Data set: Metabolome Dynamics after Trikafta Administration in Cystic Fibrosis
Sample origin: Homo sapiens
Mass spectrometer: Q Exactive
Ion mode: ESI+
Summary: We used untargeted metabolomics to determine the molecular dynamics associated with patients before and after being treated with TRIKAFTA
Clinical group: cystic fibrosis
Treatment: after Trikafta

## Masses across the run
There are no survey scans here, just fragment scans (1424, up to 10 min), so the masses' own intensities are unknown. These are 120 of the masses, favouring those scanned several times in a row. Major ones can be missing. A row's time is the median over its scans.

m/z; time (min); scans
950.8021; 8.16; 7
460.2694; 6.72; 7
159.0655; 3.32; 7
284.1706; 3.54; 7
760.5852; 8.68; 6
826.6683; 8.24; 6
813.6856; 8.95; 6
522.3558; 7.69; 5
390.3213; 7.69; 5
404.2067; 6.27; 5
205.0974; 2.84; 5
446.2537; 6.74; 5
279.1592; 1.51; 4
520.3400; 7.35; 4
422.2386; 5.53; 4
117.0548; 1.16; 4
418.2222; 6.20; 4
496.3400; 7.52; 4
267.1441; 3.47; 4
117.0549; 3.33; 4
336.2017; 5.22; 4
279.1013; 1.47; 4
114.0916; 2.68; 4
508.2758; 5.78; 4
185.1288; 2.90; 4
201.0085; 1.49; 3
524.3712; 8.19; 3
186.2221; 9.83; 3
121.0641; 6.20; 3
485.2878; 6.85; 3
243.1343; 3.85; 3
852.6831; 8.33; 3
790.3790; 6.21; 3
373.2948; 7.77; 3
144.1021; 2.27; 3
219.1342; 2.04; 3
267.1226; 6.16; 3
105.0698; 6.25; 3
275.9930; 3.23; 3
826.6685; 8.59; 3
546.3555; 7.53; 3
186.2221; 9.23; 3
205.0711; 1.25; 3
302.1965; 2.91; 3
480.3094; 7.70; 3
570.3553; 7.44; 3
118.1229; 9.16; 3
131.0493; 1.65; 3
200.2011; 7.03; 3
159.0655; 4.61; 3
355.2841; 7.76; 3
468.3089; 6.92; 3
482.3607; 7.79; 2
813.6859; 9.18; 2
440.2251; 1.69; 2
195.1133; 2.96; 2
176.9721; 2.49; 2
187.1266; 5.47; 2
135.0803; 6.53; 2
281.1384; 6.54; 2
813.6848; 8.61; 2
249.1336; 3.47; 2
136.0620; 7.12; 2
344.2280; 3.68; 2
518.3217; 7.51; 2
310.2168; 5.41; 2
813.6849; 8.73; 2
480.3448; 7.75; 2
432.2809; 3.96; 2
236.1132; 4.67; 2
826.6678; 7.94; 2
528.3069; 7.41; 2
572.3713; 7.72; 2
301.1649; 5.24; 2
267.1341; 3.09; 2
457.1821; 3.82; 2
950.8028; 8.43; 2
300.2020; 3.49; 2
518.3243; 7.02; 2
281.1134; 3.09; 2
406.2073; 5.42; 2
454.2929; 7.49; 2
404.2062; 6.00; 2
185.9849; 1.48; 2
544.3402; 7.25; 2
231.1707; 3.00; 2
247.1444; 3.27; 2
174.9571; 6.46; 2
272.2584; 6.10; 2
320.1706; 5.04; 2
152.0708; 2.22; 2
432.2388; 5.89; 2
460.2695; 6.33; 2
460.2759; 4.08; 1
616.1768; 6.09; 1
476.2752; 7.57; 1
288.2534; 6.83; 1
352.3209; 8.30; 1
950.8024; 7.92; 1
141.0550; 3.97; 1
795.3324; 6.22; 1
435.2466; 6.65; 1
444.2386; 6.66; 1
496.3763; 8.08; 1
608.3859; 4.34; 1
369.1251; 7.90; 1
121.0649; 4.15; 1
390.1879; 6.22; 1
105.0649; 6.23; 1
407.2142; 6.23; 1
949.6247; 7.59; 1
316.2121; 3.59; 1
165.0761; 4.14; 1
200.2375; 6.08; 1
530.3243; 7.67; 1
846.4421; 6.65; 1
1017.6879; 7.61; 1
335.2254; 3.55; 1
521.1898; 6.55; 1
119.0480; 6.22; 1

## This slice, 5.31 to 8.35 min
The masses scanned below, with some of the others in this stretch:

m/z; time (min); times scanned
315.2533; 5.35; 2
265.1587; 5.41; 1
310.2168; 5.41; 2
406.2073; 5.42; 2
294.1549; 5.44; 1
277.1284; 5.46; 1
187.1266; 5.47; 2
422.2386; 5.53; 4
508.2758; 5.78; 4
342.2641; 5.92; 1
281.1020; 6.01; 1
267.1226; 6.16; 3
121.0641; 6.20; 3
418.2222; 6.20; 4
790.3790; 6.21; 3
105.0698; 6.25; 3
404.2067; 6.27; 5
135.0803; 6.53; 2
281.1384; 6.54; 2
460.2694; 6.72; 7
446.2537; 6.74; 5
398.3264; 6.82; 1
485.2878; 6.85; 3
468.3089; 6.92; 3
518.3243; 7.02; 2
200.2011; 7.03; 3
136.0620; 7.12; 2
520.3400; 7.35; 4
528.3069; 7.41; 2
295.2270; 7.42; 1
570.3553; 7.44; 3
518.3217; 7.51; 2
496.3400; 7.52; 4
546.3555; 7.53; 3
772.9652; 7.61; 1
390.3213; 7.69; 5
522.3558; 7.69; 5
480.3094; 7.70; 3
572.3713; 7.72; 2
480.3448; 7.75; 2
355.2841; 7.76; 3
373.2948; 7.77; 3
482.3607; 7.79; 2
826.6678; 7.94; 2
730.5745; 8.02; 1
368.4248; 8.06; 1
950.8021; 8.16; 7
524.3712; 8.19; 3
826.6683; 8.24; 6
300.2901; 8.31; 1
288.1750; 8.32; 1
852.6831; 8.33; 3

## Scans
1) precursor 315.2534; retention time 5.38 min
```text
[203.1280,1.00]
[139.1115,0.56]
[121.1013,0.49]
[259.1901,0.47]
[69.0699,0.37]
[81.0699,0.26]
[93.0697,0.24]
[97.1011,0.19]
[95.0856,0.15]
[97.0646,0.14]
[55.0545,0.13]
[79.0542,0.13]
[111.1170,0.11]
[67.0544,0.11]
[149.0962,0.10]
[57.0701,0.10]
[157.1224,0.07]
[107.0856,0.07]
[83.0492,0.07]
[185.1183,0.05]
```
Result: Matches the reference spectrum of Dibutyl sebacate. Formula C18H34O4, ion [M+H]+, structure CCCCOC(=O)CCCCCCCCC(=O)OCCCC. Class: Lipids and lipid-like molecules / Fatty Acyls.
Assigned peaks: 55.0545 C4H7+; 57.0701 C4H9+ (piece *CCCC); 67.0544 C5H7+; 69.0699 C5H9+; 79.0542 C6H7+; 81.0699 C6H9+; 83.0492 C5H7O+; 93.0697 C7H9+; 95.0856 C7H11+; 97.0646 C6H9O+; 97.1011 C7H13+; 107.0856 C8H11+; 111.1170 C8H15+; 121.1013 C9H13+; 139.1115 C9H15O+; 149.0962 C10H13O+; 157.1224 C9H17O2+ (piece *CCCCC(=O)OCCCC); 203.1280 C10H19O4+; 259.1901 C14H27O4+ (piece *OC(=O)CCCCCCCCC(=O)OCCCC)

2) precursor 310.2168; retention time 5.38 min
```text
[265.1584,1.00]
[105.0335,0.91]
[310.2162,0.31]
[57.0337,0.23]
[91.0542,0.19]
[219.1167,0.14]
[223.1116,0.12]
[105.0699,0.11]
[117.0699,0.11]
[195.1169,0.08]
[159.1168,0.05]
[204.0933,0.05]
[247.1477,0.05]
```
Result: Methadone, C21H27NO, [M+H]+, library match (level 2). SMILES C(CC(C)N(C)C)(C(=O)CC)(c1ccccc1)c1ccccc1. Belongs to Benzene and substituted derivatives.
Assigned peaks: 57.0337 C3H5O+; 91.0542 C7H7+; 105.0335 C7H5O+; 105.0699 C8H9+; 117.0699 C9H9+; 159.1168 C12H15+; 195.1169 C15H15+; 223.1116 C16H15O+ (piece *C(C(=O)CC)(c1ccccc1)c1ccccc1); 247.1477 C19H19+; 265.1584 C19H21O+ (loss of C2H7N); 310.2162 precursor

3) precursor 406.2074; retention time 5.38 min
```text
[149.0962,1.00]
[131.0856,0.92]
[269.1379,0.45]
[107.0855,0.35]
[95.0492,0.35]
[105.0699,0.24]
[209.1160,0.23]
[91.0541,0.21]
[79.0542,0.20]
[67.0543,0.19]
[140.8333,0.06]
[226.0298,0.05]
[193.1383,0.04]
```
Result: Likely formula C18H28O9 ([M+NH4]+, ion C18H32NO9+). Estimated probability 0.96.
Possible structures for C18H28O9 [M+NH4]+ (probability): CC(=O)OCC(OC(C)=O)C1(C)CCC(C(C)(COC(C)=O)OC(C)=O)O1 (0.11); something else (0.89)
Assigned peaks: 67.0543 C5H7+; 79.0542 C6H7+; 91.0541 C7H7+; 95.0492 C6H7O+; 105.0699 C8H9+; 107.0855 C8H11+; 131.0856 C10H11+; 149.0962 C10H13O+; 269.1379 C14H21O5+

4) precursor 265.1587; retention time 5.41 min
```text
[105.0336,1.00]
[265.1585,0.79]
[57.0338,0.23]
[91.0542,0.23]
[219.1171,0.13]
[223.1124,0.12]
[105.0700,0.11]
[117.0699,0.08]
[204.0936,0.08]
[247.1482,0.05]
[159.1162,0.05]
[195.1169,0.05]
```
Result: Composition C19H21O+; not identified further. Estimated probability 0.99.
Assigned peaks: 57.0338 C3H5O+; 91.0542 C7H7+; 105.0336 C7H5O+; 105.0700 C8H9+; 117.0699 C9H9+; 159.1162 C12H15+; 195.1169 C15H15+ (loss of C4H6O); 219.1171 C17H15+ (loss of C2H6O); 223.1124 C16H15O+ (loss of C3H6); 247.1482 C19H19+ (loss of H2O); 265.1585 precursor

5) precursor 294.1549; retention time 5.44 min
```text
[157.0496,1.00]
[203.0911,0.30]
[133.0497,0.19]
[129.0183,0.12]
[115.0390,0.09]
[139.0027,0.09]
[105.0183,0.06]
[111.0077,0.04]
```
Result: Triethyl citrate, C12H20O7, [M+NH4]+, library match (level 2). SMILES CCOC(=O)CC(O)(CC(=O)OCC)C(=O)OCC A positional isomer or stereoisomer could give the same spectrum.
Assigned peaks: 105.0183 C3H5O4+; 111.0077 C5H3O3+; 115.0390 C5H7O3+; 129.0183 C5H5O4+; 133.0497 C5H9O4+; 157.0496 C7H9O4+; 203.0911 C9H15O5+ (loss of C3H9NO2)

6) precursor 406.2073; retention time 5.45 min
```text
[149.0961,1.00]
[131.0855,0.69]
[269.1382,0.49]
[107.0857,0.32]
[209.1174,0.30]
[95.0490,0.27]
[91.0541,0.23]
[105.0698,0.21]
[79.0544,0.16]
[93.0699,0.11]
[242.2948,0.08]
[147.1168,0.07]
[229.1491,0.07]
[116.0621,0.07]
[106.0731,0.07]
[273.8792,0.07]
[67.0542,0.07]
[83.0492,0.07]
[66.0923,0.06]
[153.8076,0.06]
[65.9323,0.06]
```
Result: Likely formula C18H28O9 ([M+NH4]+, ion C18H32NO9+). Estimated probability 0.95.
Possible structures for C18H28O9 [M+NH4]+ (probability): CC(=O)OCC(OC(C)=O)C1(C)CCC(C(C)(COC(C)=O)OC(C)=O)O1 (0.11); something else (0.89)
Assigned peaks: 67.0542 C5H7+; 79.0544 C6H7+; 83.0492 C5H7O+; 91.0541 C7H7+; 93.0699 C7H9+; 95.0490 C6H7O+; 105.0698 C8H9+; 107.0857 C8H11+; 131.0855 C10H11+; 147.1168 C11H15+; 149.0961 C10H13O+; 209.1174 C12H17O3+; 269.1382 C14H21O5+

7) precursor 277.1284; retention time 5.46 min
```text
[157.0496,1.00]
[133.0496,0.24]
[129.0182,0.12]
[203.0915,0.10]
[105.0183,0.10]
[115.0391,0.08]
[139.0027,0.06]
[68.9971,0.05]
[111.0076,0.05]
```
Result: Elutes with scan 5, and together they fit one molecule, C12H20O7, as [M+NH4]+ there and [M+H]+ here. Level 2: Triethyl citrate | C12H20O7 | [M+H]+ | CCOC(=O)CC(O)(CC(=O)OCC)C(=O)OCC No standard was run, so an isomer is possible.
Assigned peaks: 68.9971 C3HO2+; 105.0183 C3H5O4+; 111.0076 C5H3O3+; 115.0391 C5H7O3+; 129.0182 C5H5O4+; 133.0496 C5H9O4+; 157.0496 C7H9O4+; 203.0915 C9H15O5+ (loss of C3H6O2)

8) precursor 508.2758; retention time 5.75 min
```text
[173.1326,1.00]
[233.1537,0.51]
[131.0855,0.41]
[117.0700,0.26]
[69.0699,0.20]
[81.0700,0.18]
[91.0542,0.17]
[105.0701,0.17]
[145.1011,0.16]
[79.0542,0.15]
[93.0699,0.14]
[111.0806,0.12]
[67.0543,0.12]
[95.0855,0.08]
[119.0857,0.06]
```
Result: Formula C23H38O11 ([M+NH4]+), rings plus double bonds: 5. No structure assigned.
Assigned peaks: 67.0543 C5H7+; 69.0699 C5H9+; 79.0542 C6H7+; 81.0700 C6H9+; 91.0542 C7H7+; 93.0699 C7H9+; 95.0855 C7H11+; 105.0701 C8H9+; 111.0806 C7H11O+; 117.0700 C9H9+; 119.0857 C9H11+; 131.0855 C10H11+; 145.1011 C11H13+; 173.1326 C13H17+; 233.1537 C15H21O2+

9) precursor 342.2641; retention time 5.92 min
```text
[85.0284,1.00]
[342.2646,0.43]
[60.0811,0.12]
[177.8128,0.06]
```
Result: Composition C19H36NO4+; not identified further. Estimated probability 0.96. Likely class: Fatty Acyls.
Assigned peaks: 60.0811 C3H10N+; 85.0284 C4H5O2+; 342.2646 precursor

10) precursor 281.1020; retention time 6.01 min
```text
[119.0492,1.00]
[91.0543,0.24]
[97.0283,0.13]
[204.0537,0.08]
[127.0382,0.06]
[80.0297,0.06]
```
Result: Composition C14H17O6+; not identified further. Estimated probability 0.95.
Assigned peaks: 91.0543 C7H7+; 97.0283 C5H5O2+; 119.0492 C8H7O+; 127.0382 C6H7O3+

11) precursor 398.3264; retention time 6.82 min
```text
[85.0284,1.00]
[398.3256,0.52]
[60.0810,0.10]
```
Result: Composition C23H44NO4+; not identified further. Estimated probability 1.00. Likely class: Fatty Acyls.
Assigned peaks: 60.0810 C3H10N+; 85.0284 C4H5O2+; 398.3256 precursor

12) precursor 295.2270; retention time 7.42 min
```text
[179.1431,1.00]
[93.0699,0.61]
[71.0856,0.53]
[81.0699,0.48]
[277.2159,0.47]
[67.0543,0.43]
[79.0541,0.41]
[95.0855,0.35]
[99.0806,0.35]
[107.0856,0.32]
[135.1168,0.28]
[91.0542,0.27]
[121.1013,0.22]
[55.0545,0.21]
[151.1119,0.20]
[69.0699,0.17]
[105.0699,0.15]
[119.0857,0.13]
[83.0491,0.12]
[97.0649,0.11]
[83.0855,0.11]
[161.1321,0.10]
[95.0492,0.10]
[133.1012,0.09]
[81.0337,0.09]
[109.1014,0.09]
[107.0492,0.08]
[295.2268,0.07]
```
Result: C18H30O3, seen as [M+H]+: FA 18:3;O. (fatty acid).
Assigned peaks: 55.0545 C4H7+; 67.0543 C5H7+; 69.0699 C5H9+; 71.0856 C5H11+; 79.0541 C6H7+; 81.0337 C5H5O+; 81.0699 C6H9+; 83.0491 C5H7O+; 83.0855 C6H11+; 91.0542 C7H7+; 93.0699 C7H9+; 95.0492 C6H7O+; 95.0855 C7H11+; 97.0649 C6H9O+; 99.0806 C6H11O+; 105.0699 C8H9+; 107.0492 C7H7O+; 107.0856 C8H11+; 109.1014 C8H13+; 119.0857 C9H11+; 121.1013 C9H13+; 133.1012 C10H13+; 135.1168 C10H15+; 151.1119 C10H15O+; 161.1321 C12H17+; 179.1431 C12H19O+; 277.2159 C18H29O2+ (loss of H2O); 295.2268 precursor

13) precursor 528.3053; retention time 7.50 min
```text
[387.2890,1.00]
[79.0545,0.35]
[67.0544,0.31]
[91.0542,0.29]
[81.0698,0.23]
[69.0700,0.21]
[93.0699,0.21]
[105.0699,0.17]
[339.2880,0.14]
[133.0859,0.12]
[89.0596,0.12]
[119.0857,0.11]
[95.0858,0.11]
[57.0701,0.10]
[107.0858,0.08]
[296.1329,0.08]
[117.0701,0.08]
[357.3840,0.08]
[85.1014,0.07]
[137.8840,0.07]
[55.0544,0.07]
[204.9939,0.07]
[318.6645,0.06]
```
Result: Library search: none. No formula scored well. Fragments with one fitting formula: 133.0859 C6H13O3+, 119.0857 C9H11+, 117.0701 C9H9+, 107.0858 C8H11+, 105.0699 C8H9+, 95.0858 C7H11+, 93.0699 C7H9+, 91.0542 C7H7+, 89.0596 C4H9O2+, 85.1014 C6H13+, 81.0698 C6H9+, 79.0545 C6H7+, 69.0700 C5H9+, 67.0544 C5H7+, 57.0701 C4H9+, 55.0544 C4H7+. Commonly read as 91.0542 (benzyl or tropylium), though other structures fit.

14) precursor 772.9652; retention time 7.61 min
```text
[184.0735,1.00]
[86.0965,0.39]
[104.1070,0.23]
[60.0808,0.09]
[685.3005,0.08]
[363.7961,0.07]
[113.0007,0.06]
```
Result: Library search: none. No formula scored well. Fragments with one fitting formula: 104.1070 C5H14NO+, 86.0965 C5H12N+, 60.0808 C3H10N+. Commonly read as 104.1070 (choline), though other structures fit.

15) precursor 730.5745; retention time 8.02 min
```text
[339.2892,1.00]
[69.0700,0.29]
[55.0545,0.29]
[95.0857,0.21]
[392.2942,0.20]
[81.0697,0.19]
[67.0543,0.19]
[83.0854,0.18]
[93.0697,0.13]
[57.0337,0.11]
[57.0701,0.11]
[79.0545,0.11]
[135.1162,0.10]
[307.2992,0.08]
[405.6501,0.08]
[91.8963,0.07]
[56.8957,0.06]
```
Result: Composition C41H81NO7P+; not identified further. Estimated probability 1.00. Likely class: Glycerophospholipids.
Assigned peaks: 55.0545 C4H7+; 57.0337 C3H5O+; 57.0701 C4H9+; 67.0543 C5H7+; 69.0700 C5H9+; 79.0545 C6H7+; 81.0697 C6H9+; 83.0854 C6H11+; 93.0697 C7H9+; 95.0857 C7H11+; 135.1162 C10H15+; 307.2992 C21H39O+; 339.2892 C21H39O3+; 392.2942 C27H38NO+

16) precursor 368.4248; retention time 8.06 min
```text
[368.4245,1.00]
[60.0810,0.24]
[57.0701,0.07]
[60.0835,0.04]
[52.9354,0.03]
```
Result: Ion formula probably C25H54N+. Estimated probability 0.72. Likely class: Organonitrogen compounds.
Possible structures for C25H54N [M]+ (probability): docosyl(trimethyl)azanium, CCCCCCCCCCCCCCCCCCCCCC[N+](C)(C)C (0.23); something else (0.77)
Assigned peaks: 57.0701 C4H9+; 60.0810 C3H10N+; 368.4245 precursor

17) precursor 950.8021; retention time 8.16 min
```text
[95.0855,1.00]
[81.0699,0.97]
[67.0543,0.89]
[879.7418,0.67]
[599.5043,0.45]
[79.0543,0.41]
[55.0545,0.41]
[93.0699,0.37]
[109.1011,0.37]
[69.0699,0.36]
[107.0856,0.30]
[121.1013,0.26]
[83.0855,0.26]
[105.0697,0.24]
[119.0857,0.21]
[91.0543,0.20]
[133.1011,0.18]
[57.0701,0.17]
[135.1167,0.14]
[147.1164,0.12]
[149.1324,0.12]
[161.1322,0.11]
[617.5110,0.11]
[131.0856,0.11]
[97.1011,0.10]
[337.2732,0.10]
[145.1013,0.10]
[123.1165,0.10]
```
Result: Ion formula probably C57H108NO9+.
Assigned peaks: 55.0545 C4H7+; 57.0701 C4H9+; 67.0543 C5H7+; 69.0699 C5H9+; 79.0543 C6H7+; 81.0699 C6H9+; 83.0855 C6H11+; 91.0543 C7H7+; 93.0699 C7H9+; 95.0855 C7H11+; 97.1011 C7H13+; 105.0697 C8H9+; 107.0856 C8H11+; 109.1011 C8H13+; 119.0857 C9H11+; 121.1013 C9H13+; 123.1165 C9H15+; 131.0856 C10H11+; 133.1011 C10H13+; 135.1167 C10H15+; 145.1013 C11H13+; 147.1164 C11H15+; 149.1324 C11H17+; 161.1322 C12H17+; 337.2732 C21H37O3+; 879.7418 C57H99O6+

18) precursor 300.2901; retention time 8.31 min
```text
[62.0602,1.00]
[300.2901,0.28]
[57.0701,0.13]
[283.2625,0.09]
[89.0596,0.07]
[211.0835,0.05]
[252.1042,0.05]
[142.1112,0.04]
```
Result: Fragments are those of a N-acylethanolamine. Mass fits NAE 16:0, C18H37NO2, as [M+H]+.
Assigned peaks: 57.0701 C4H9+; 62.0602 C2H8NO+; 283.2625 C18H35O2+ (loss of NH3); 300.2901 precursor

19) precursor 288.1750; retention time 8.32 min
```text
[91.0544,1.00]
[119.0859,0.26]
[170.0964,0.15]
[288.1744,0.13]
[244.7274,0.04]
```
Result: Likely formula C21H21N ([M+H]+, ion C21H22N+). Estimated probability 0.86.
Possible structures for C21H21N [M+H]+ (probability): Tribenzylamine, c1ccc(CN(Cc2ccccc2)Cc2ccccc2)cc1 (0.46); something else (0.54)
Assigned peaks: 91.0544 C7H7+; 119.0859 C9H11+; 170.0964 C12H12N+; 288.1744 precursor

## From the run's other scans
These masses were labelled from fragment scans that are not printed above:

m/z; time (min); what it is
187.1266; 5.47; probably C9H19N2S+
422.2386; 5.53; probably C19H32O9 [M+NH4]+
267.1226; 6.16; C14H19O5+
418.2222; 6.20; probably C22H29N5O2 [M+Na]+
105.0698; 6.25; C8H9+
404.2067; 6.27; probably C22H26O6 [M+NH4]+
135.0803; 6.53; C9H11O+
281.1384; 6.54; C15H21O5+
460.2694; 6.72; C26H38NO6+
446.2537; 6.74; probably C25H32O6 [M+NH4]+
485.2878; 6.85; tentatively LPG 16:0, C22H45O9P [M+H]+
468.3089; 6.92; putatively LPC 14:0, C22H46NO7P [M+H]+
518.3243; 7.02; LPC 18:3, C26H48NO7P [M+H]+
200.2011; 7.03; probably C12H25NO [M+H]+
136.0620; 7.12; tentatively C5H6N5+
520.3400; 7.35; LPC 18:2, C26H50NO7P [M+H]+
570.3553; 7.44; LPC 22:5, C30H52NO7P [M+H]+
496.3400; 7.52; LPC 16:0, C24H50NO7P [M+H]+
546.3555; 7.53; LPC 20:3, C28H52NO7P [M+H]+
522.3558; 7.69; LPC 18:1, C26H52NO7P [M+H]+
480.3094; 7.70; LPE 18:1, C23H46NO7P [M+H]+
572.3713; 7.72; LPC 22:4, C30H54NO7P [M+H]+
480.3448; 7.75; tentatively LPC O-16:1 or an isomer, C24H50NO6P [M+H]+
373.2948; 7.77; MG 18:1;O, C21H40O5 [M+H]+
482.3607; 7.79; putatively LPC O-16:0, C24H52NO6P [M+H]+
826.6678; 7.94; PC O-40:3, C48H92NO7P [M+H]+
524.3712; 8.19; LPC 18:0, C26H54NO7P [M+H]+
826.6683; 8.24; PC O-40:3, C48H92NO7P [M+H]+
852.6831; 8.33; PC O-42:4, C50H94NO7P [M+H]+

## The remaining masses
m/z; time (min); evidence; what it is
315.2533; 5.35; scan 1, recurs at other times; putatively Dibutyl sebacate, C18H34O4 [M+H]+, usually a lab contaminant (perhaps background, or a peak's tail)
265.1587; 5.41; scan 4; C19H21O+
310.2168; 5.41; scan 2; putatively Methadone, C21H27NO [M+H]+
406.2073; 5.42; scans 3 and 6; probably C18H28O9 [M+NH4]+
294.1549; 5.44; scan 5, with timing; probably [M+NH4]+ of the molecule that gives 277.1284 (putatively Triethyl citrate), usually a lab contaminant
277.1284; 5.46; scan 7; putatively Triethyl citrate, C12H20O7 [M+H]+, usually a lab contaminant
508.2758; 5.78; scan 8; probably C23H38O11 [M+NH4]+
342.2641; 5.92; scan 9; C19H36NO4+
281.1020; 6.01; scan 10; C14H17O6+
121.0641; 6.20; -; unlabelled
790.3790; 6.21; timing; probably [2M+NH4]+ of the molecule that gives 404.2067 (C22H26O6)
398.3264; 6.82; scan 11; C23H44NO4+
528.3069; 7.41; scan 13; unlabelled
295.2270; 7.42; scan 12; putatively FA 18:3;O, C18H30O3 [M+H]+
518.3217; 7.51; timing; probably [M+Na]+ of the molecule that gives 496.3400 (LPC 16:0)
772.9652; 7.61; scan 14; unlabelled
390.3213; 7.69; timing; probably [M+NH4]+ of the molecule that gives 373.2948 (MG 18:1;O)
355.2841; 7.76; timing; probably [M+H-H2O]+ of the molecule that gives 373.2948 (MG 18:1;O)
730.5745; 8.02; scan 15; C41H81NO7P+
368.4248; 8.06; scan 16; tentatively C25H54N+
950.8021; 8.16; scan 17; tentatively C57H108NO9+
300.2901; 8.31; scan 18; NAE 16:0, C18H37NO2 [M+H]+
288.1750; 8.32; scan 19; probably C21H21N [M+H]+

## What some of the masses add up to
- At 5.46 min, 2 masses probably come from one molecule, putatively Triethyl citrate (C12H20O7), usually a lab contaminant: 277.1284 [M+H]+ and 294.1549 [M+NH4]+.
- At 6.27 min, 2 masses probably come from one molecule, C22H26O6: 404.2067 [M+NH4]+ and 790.3790 [2M+NH4]+.
- At 7.52 min, 2 masses probably come from one molecule, LPC 16:0 (C24H50NO7P): 496.3400 [M+H]+ and 518.3217 [M+Na]+.
- At 7.77 min, 3 masses probably come from one molecule, MG 18:1;O (C21H40O5): 373.2948 [M+H]+, 390.3213 [M+NH4]+ and 355.2841 [M+H-H2O]+.